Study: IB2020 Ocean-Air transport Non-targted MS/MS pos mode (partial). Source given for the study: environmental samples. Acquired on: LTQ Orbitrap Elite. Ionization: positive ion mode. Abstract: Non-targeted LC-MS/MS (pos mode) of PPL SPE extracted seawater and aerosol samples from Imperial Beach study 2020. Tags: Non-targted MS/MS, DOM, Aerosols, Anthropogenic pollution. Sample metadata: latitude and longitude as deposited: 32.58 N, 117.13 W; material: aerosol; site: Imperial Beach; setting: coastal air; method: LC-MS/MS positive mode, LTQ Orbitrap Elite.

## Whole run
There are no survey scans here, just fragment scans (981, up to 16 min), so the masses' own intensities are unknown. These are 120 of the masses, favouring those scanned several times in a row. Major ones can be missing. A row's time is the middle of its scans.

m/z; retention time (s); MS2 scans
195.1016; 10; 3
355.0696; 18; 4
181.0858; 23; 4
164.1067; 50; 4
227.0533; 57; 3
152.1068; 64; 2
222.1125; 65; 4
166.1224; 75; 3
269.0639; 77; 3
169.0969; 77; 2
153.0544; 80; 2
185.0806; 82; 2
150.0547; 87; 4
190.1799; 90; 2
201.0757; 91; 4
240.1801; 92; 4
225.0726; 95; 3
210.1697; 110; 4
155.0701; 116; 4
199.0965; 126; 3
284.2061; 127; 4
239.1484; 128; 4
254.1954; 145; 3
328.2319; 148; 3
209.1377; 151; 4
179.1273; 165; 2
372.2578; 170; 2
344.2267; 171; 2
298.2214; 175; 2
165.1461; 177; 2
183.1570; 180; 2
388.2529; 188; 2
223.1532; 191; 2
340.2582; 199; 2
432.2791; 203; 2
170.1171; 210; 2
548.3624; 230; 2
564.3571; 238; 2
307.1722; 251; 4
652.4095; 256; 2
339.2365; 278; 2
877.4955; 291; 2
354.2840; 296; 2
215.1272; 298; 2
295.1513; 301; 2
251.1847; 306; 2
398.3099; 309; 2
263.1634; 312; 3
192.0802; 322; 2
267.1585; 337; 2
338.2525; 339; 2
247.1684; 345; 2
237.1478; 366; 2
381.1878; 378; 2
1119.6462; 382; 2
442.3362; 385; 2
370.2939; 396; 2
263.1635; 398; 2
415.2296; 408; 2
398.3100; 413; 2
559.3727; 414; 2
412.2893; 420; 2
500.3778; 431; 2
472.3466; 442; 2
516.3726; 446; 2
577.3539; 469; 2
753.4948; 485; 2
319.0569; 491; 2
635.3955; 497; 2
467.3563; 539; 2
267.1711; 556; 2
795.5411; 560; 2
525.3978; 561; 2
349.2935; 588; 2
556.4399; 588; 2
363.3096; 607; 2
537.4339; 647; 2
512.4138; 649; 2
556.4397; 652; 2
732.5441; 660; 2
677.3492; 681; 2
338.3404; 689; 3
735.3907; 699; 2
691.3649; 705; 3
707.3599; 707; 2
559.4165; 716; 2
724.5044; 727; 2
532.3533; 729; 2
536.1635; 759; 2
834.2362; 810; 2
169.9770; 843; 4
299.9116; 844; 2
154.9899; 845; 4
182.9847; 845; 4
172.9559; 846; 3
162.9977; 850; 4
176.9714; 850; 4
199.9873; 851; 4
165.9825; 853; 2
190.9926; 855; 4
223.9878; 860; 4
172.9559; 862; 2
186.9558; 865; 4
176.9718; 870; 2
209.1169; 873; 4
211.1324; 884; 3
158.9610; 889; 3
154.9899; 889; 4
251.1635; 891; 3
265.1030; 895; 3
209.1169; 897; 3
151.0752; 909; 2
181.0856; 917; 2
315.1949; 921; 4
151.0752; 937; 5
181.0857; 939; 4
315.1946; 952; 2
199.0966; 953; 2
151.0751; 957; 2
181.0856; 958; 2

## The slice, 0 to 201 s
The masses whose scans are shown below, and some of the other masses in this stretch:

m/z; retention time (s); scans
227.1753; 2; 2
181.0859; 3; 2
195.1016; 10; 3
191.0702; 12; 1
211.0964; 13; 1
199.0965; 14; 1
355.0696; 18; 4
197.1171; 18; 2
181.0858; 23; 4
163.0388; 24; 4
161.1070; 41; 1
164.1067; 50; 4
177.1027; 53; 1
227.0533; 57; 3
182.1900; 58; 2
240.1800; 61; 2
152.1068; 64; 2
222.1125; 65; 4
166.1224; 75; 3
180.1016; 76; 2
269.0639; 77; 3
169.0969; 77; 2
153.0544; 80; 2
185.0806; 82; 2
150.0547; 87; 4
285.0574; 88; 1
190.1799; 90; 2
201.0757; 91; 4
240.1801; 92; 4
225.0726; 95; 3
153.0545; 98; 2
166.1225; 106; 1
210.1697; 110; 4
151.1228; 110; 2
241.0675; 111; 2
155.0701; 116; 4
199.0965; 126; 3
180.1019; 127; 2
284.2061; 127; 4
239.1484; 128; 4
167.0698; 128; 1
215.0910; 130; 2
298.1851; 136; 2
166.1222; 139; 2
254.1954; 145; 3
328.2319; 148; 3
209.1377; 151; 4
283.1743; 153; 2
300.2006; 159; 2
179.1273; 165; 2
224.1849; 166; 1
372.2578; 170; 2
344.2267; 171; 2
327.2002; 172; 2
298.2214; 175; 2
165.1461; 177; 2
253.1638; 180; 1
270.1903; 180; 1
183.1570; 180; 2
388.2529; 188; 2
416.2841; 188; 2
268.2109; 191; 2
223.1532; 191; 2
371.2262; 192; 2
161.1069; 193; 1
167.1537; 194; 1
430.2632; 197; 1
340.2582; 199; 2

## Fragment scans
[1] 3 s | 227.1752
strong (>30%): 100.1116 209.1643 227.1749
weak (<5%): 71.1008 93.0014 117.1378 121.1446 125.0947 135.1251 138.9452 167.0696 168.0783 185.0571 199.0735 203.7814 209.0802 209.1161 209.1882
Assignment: Likely formula C12H22N2O2 ([M+H]+, ion C12H23N2O2+). This scan alone may not settle the call. Confidence 0.74.
Peak formulas, by exact mass: 227.1749: precursor; 209.1643: C12H21N2O+ loss of H2O; 100.1116: C6H14N+

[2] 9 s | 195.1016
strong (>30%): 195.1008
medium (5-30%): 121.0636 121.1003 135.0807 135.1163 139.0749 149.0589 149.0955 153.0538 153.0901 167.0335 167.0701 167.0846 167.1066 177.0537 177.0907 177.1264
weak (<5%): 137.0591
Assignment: Likely formula C11H14O3 ([M+H]+, ion C11H15O3+). Confidence 0.79.
Peak formulas, by exact mass: 195.1008: precursor; 177.0907: C11H13O2+ loss of H2O; 167.1066: C10H15O2+ loss of CO; 167.0701: C9H11O3+ loss of C2H4; 153.0901: C9H13O2+ loss of C2H2O; 153.0538: C8H9O3+ loss of C3H6; 149.0955: C10H13O+ loss of CH2O2; 149.0589: C9H9O2+ loss of C2H6O; 139.0749: C8H11O2+ loss of C3H4O; 137.0591: C8H9O2+ loss of C3H6O; 135.0807: C9H11O+ loss of C2H4O2; 121.1003: C9H13+ loss of C2H2O3; 121.0636: C8H9O+ loss of C3H6O2

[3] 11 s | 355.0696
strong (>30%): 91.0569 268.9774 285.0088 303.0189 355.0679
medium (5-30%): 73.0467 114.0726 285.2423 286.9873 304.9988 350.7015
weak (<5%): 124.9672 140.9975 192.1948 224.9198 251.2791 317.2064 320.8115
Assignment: Likely siloxane background ion. This scan alone may not settle the call. Confidence 0.93.

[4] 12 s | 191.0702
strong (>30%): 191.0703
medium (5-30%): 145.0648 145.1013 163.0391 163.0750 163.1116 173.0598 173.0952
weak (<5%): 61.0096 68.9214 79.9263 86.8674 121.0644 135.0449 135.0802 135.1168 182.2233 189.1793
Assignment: Likely formula C11H10O3 ([M+H]+, ion C11H11O3+).

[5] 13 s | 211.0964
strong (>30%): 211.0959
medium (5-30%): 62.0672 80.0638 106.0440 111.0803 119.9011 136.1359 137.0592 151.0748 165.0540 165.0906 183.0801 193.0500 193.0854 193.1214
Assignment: Likely formula C11H14O4 ([M+H]+, ion C11H15O4+).

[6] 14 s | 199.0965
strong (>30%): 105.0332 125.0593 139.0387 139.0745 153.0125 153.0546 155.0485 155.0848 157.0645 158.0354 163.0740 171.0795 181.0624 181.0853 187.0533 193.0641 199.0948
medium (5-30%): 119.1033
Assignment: Best ion formula, uncertain: C10H15O4+. This scan alone may not settle the call.

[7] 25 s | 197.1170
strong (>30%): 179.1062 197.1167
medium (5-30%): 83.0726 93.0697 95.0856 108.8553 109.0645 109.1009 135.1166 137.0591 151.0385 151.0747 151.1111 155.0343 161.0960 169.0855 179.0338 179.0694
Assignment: Tentatively Loliolide, CC1(C)CC(O)CC2(C)OC(=O)C=C12 or a related isomer (C11H16O3, [M+H]+). Confidence 0.50.
Peak formulas, by exact mass: 197.1167: precursor; 179.1062: C11H15O2+ loss of H2O; 169.0855: C9H13O3+ loss of C2H4; 161.0960: C11H13O+ loss of 2 H2O; 151.1111: C10H15O+ loss of CH2O2; 151.0747: C9H11O2+ loss of C2H6O; 137.0591: C8H9O2+ loss of C3H8O; 135.1166: C10H15+ loss of CH2O3; 109.1009: C8H13+ loss of C3H4O3; 109.0645: C7H9O+ loss of C4H8O2; 95.0856: C7H11+; 93.0697: C7H9+
Ranked candidates for C11H16O3 [M+H]+: Loliolide, CC1(C)CC(O)CC2(C)OC(=O)C=C12 23%; other 77%

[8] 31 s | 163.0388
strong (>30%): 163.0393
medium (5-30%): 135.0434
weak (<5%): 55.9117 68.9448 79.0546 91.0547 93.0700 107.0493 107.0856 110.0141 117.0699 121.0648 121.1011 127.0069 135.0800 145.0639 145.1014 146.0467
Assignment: Ion formula C9H7O3+; adduct and structure open. May be an in-source fragment.

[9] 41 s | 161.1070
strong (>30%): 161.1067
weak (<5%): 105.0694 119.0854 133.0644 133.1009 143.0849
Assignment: Best ion formula, uncertain: C10H13N2+.

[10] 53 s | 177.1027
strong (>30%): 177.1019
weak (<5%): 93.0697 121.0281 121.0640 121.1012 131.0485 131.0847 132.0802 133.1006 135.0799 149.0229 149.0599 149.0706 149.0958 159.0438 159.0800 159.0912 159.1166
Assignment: Mass differences fit H2O to 159.0912, C2H4 to 149.0706, CH3NO to 132.0802. Small ions: 159.0912 C10H11N2+, 149.0958 C10H13O+, 135.0799 C9H11O+, 133.1006 C10H13+, 132.0802 C9H10N+, 131.0847 C10H11+, 121.1012 C9H13+, 121.0640 C8H9O+, 93.0697 C7H9+.

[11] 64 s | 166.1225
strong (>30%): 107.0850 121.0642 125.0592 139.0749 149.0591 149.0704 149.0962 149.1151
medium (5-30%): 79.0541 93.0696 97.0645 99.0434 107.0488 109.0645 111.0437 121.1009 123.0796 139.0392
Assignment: Mass differences fit NH3 to 149.0962, CH3NO to 121.1009, C2H7N to 121.0642, C3H9N to 107.0488. Small ions: 123.0796 C8H11O+, 121.1009 C9H13+, 121.0642 C8H9O+, 109.0645 C7H9O+, 107.0850 C8H11+, 107.0488 C7H7O+, 97.0645 C6H9O+, 93.0696 C7H9+, 79.0541 C6H7+.

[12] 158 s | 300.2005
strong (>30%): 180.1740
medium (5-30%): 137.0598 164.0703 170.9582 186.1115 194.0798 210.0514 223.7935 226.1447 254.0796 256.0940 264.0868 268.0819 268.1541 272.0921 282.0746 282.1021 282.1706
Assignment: Best ion formula, uncertain: C12H30NO7+. This scan alone may not settle the call.

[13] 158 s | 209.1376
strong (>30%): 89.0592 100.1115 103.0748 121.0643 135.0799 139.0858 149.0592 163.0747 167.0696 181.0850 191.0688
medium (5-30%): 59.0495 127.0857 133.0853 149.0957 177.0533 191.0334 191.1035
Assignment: Ion formula C9H21O5+; adduct and structure open.

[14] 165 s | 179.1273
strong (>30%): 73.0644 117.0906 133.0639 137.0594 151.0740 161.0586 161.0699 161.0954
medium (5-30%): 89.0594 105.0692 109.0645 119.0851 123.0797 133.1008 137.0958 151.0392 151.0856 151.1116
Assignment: Ion formula C8H19O4+; adduct and structure open.

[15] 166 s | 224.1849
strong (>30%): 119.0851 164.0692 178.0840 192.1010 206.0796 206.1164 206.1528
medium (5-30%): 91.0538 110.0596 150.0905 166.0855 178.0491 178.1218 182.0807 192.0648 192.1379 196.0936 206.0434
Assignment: No confident match or formula.

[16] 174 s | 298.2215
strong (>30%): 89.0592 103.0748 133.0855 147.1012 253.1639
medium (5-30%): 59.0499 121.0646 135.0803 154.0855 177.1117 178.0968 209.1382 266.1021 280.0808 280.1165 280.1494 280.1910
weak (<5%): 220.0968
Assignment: Likely formula C13H28O6 ([M+NH4]+, ion C13H32NO6+). Confidence 0.89.
Peak formulas, by exact mass: 253.1639: C11H25O6+ loss of C2H7N; 209.1382: C9H21O5+ loss of C4H11NO; 154.0855: C8H12NO2+; 147.1012: C7H15O3+; 135.0803: C9H11O+; 133.0855: C6H13O3+; 121.0646: C8H9O+; 103.0748: C5H11O2+; 89.0592: C4H9O2+; 59.0499: C3H7O+

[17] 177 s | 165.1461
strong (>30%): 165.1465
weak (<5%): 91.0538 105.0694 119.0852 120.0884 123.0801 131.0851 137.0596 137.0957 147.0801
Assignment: Ion formula C11H18N+; adduct and structure open. The selected precursor is its M+1 isotope peak.

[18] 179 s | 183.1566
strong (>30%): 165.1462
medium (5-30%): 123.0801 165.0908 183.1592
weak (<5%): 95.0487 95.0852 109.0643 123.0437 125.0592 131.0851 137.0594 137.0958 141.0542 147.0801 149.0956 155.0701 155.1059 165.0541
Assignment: Mass differences fit H2O to 165.1462.

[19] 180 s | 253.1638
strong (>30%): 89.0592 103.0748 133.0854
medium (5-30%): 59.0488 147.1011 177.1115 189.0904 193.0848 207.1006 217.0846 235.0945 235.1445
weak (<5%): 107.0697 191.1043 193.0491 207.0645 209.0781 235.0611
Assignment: Likely 2,5,8,11,14-Pentaoxahexadecan-16-ol, COCCOCCOCCOCCOCCO (C11H24O6, [M+H]+). Confidence 0.79.
Peak formulas, by exact mass: 177.1115: C8H17O4+ loss of C3H8O2; 147.1011: C7H15O3+; 133.0854: C6H13O3+; 107.0697: C4H11O3+; 103.0748: C5H11O2+; 89.0592: C4H9O2+; 59.0488: C3H7O+
Ranked candidates for C11H24O6 [M+H]+: 2,5,8,11,14-Pentaoxahexadecan-16-ol, COCCOCCOCCOCCOCCO 79%; other 21%

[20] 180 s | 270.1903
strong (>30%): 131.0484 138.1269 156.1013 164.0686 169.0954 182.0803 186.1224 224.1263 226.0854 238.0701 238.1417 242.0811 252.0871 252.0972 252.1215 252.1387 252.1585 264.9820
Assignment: Ion formula C11H28NO6+; adduct and structure open. This scan alone may not settle the call.

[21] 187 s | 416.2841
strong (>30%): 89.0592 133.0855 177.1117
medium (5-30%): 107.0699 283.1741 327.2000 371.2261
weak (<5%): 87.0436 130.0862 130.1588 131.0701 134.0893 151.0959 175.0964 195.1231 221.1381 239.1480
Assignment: Likely formula C18H38O9 ([M+NH4]+, ion C18H42NO9+). Confidence 0.84.
Peak formulas, by exact mass: 371.2261: C16H35O9+ loss of C2H7N; 327.2000: C14H31O8+ loss of C4H11NO; 283.1741: C12H27O7+; 177.1117: C8H17O4+; 133.0855: C6H13O3+; 107.0699: C4H11O3+; 89.0592: C4H9O2+
Ranked candidates for C18H38O9 [M+NH4]+: 3,6,9,12,15,18,21,24-octaoxahexacosan-1-ol, CCOCCOCCOCCOCCOCCOCCOCCOCCO 41%; other 59%

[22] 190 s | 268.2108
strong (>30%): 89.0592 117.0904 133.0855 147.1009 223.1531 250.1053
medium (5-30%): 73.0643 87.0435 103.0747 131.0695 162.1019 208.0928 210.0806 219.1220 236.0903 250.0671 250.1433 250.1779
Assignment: Likely formula C12H26O5 ([M+NH4]+, ion C12H30NO5+). Confidence 0.89.
Peak formulas, by exact mass: 223.1531: C10H23O5+ loss of C2H7N; 147.1009: C7H15O3+; 133.0855: C6H13O3+; 131.0695: C6H11O3+; 117.0904: C6H13O2+; 103.0747: C5H11O2+; 89.0592: C4H9O2+; 87.0435: C4H7O2+; 73.0643: C4H9O+
Ranked candidates for C12H26O5 [M+NH4]+: 3,6,9,12,15-Pentaoxaheptadecane, CCOCCOCCOCCOCCOCC 10%; other 90%

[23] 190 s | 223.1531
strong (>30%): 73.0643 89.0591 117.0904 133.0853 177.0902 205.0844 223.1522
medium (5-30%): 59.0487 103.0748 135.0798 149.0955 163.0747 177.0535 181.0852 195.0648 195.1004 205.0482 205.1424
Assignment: Likely 3,6,9,12-Tetraoxatetradecan-1-ol, CCOCCOCCOCCOCCO (C10H22O5, [M+H]+). Confidence 0.73.
Peak formulas, by exact mass: 223.1522: precursor; 205.1424: C10H21O4+ loss of H2O; 135.0798: C9H11O+; 133.0853: C6H13O3+ loss of C4H10O2; 117.0904: C6H13O2+; 103.0748: C5H11O2+; 89.0591: C4H9O2+; 73.0643: C4H9O+; 59.0487: C3H7O+
Ranked candidates for C10H22O5 [M+H]+: 3,6,9,12-Tetraoxatetradecan-1-ol, CCOCCOCCOCCOCCO 73%; other 27%

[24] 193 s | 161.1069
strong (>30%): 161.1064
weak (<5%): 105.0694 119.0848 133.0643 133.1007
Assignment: Likely formula C10H12N2 ([M+H]+, ion C10H13N2+).

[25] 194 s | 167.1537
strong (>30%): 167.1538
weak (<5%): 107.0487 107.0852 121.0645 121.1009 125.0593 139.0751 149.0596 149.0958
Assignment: Ion formula C10H19N2+; adduct and structure open. This ion alone may not settle the call.

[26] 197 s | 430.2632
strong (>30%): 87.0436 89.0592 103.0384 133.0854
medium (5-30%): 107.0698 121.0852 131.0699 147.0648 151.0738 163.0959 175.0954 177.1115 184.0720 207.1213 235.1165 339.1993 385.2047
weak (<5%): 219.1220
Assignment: [M+NH4]+ of C18H36O10; best candidate, uncertain: CCOC(=O)COCCOCCOCCOCCOCCOCCOCCO. Confidence 0.68.
Peak formulas, by exact mass: 385.2047: C16H33O10+ loss of C2H7N; 339.1993: C15H31O8+ loss of C3H9NO2; 235.1165: C10H19O6+; 219.1220: C10H19O5+; 207.1213: C9H19O5+; 177.1115: C8H17O4+; 175.0954: C8H15O4+; 163.0959: C7H15O4+; 147.0648: C6H11O4+; 133.0854: C6H13O3+; 131.0699: C6H11O3+; 121.0852: C5H13O3+; 107.0698: C4H11O3+; 103.0384: C4H7O3+; 89.0592: C4H9O2+; 87.0436: C4H7O2+
Ranked candidates for C18H36O10 [M+NH4]+: CCOC(=O)COCCOCCOCCOCCOCCOCCOCCO 68%; COC(=O)CCOCCOCCOCCOCCOCCOCCOCCO 5%; other 27%

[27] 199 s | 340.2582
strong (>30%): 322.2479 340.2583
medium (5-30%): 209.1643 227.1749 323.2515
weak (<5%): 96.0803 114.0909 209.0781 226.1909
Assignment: Likely O=C1CCCCCNC(=O)CCCCCNC(=O)CCCCCN1 (C18H33N3O3, [M+H]+). Confidence 0.75.
Peak formulas, by exact mass: 340.2583: precursor; 322.2479: C18H32N3O2+ loss of H2O; 227.1749: C12H23N2O2+; 209.1643: C12H21N2O+
Ranked candidates for C18H33N3O3 [M+H]+: O=C1CCCCCNC(=O)CCCCCNC(=O)CCCCCN1 75%; other 25%

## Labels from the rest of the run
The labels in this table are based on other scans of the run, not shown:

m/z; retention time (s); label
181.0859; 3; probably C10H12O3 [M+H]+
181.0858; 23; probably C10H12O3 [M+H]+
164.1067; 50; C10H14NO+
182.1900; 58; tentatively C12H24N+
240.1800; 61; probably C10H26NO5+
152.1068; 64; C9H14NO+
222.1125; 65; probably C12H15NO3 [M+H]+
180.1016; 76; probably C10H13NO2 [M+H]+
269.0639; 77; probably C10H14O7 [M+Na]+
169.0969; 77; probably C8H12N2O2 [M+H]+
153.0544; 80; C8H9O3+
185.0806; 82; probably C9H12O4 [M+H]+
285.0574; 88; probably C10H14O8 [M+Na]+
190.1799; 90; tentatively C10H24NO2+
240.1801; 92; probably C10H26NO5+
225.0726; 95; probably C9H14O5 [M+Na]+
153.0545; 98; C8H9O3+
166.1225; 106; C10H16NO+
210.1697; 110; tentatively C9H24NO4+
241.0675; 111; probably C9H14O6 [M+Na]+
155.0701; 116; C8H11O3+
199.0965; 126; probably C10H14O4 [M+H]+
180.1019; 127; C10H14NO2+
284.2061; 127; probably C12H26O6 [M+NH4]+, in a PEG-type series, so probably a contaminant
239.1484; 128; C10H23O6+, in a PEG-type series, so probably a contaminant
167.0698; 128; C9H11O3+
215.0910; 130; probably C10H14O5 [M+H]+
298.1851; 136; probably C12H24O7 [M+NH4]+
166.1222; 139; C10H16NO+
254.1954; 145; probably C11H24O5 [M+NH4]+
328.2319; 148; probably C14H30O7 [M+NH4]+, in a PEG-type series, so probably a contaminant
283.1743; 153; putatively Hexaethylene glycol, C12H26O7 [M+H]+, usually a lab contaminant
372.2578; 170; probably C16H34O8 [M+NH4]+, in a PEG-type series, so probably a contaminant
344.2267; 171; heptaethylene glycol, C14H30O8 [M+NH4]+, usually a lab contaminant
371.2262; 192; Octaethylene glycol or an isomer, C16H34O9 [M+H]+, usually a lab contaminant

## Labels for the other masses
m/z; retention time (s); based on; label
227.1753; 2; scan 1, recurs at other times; probably C12H22N2O2 [M+H]+ (perhaps background, or a peak's tail)
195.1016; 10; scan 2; probably C11H14O3 [M+H]+
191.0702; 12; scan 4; probably C11H10O3 [M+H]+
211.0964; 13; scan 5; probably C11H14O4 [M+H]+
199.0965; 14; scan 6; tentatively C10H15O4+
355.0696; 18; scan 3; probably a siloxane background ion
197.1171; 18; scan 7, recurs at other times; tentatively Loliolide or an isomer, C11H16O3 [M+H]+ (perhaps background, or a peak's tail)
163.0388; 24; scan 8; probably C9H7O3+
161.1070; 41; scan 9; tentatively C10H13N2+
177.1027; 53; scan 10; no label
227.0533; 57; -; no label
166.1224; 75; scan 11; no label
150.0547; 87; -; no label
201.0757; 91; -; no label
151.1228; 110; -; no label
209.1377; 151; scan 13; probably C9H21O5+
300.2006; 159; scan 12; tentatively C12H30NO7+
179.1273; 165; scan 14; probably C8H19O4+
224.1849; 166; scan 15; no label
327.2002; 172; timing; probably [M+H]+ of the molecule that gives 344.2267 (heptaethylene glycol), usually a lab contaminant
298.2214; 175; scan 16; probably C13H28O6 [M+NH4]+
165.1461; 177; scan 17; perhaps an isotope peak of C11H18N+
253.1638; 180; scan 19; likely 2,5,8,11,14-Pentaoxahexadecan-16-ol, C11H24O6 [M+H]+, usually a lab contaminant
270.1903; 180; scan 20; probably C11H28NO6+
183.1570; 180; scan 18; no label
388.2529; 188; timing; probably [M+NH4]+ of the molecule that gives 371.2262 (Octaethylene glycol or an isomer), usually a lab contaminant
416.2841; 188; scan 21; probably C18H38O9 [M+NH4]+, in a PEG-type series, so probably a contaminant
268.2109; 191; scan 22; probably C12H26O5 [M+NH4]+
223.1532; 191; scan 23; likely 3,6,9,12-Tetraoxatetradecan-1-ol, C10H22O5 [M+H]+, usually a lab contaminant
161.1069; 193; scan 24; probably C10H12N2 [M+H]+
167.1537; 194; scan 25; probably C10H19N2+
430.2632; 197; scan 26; tentatively CCOC(=O)COCCOCCOCCOCCOCCOCCOCCO, C18H36O10 [M+NH4]+, usually a lab contaminant
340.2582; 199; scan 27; likely O=C1CCCCCNC(=O)CCCCCNC(=O)CCCCCN1, C18H33N3O3 [M+H]+, usually a lab contaminant

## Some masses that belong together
- At 171 s, 2 masses probably come from one molecule, heptaethylene glycol (C14H30O8), usually a lab contaminant: 344.2267 [M+NH4]+ and 327.2002 [M+H]+.
- At 192 s, 2 masses probably come from one molecule, Octaethylene glycol or an isomer (C16H34O9), usually a lab contaminant: 371.2262 [M+H]+ and 388.2529 [M+NH4]+.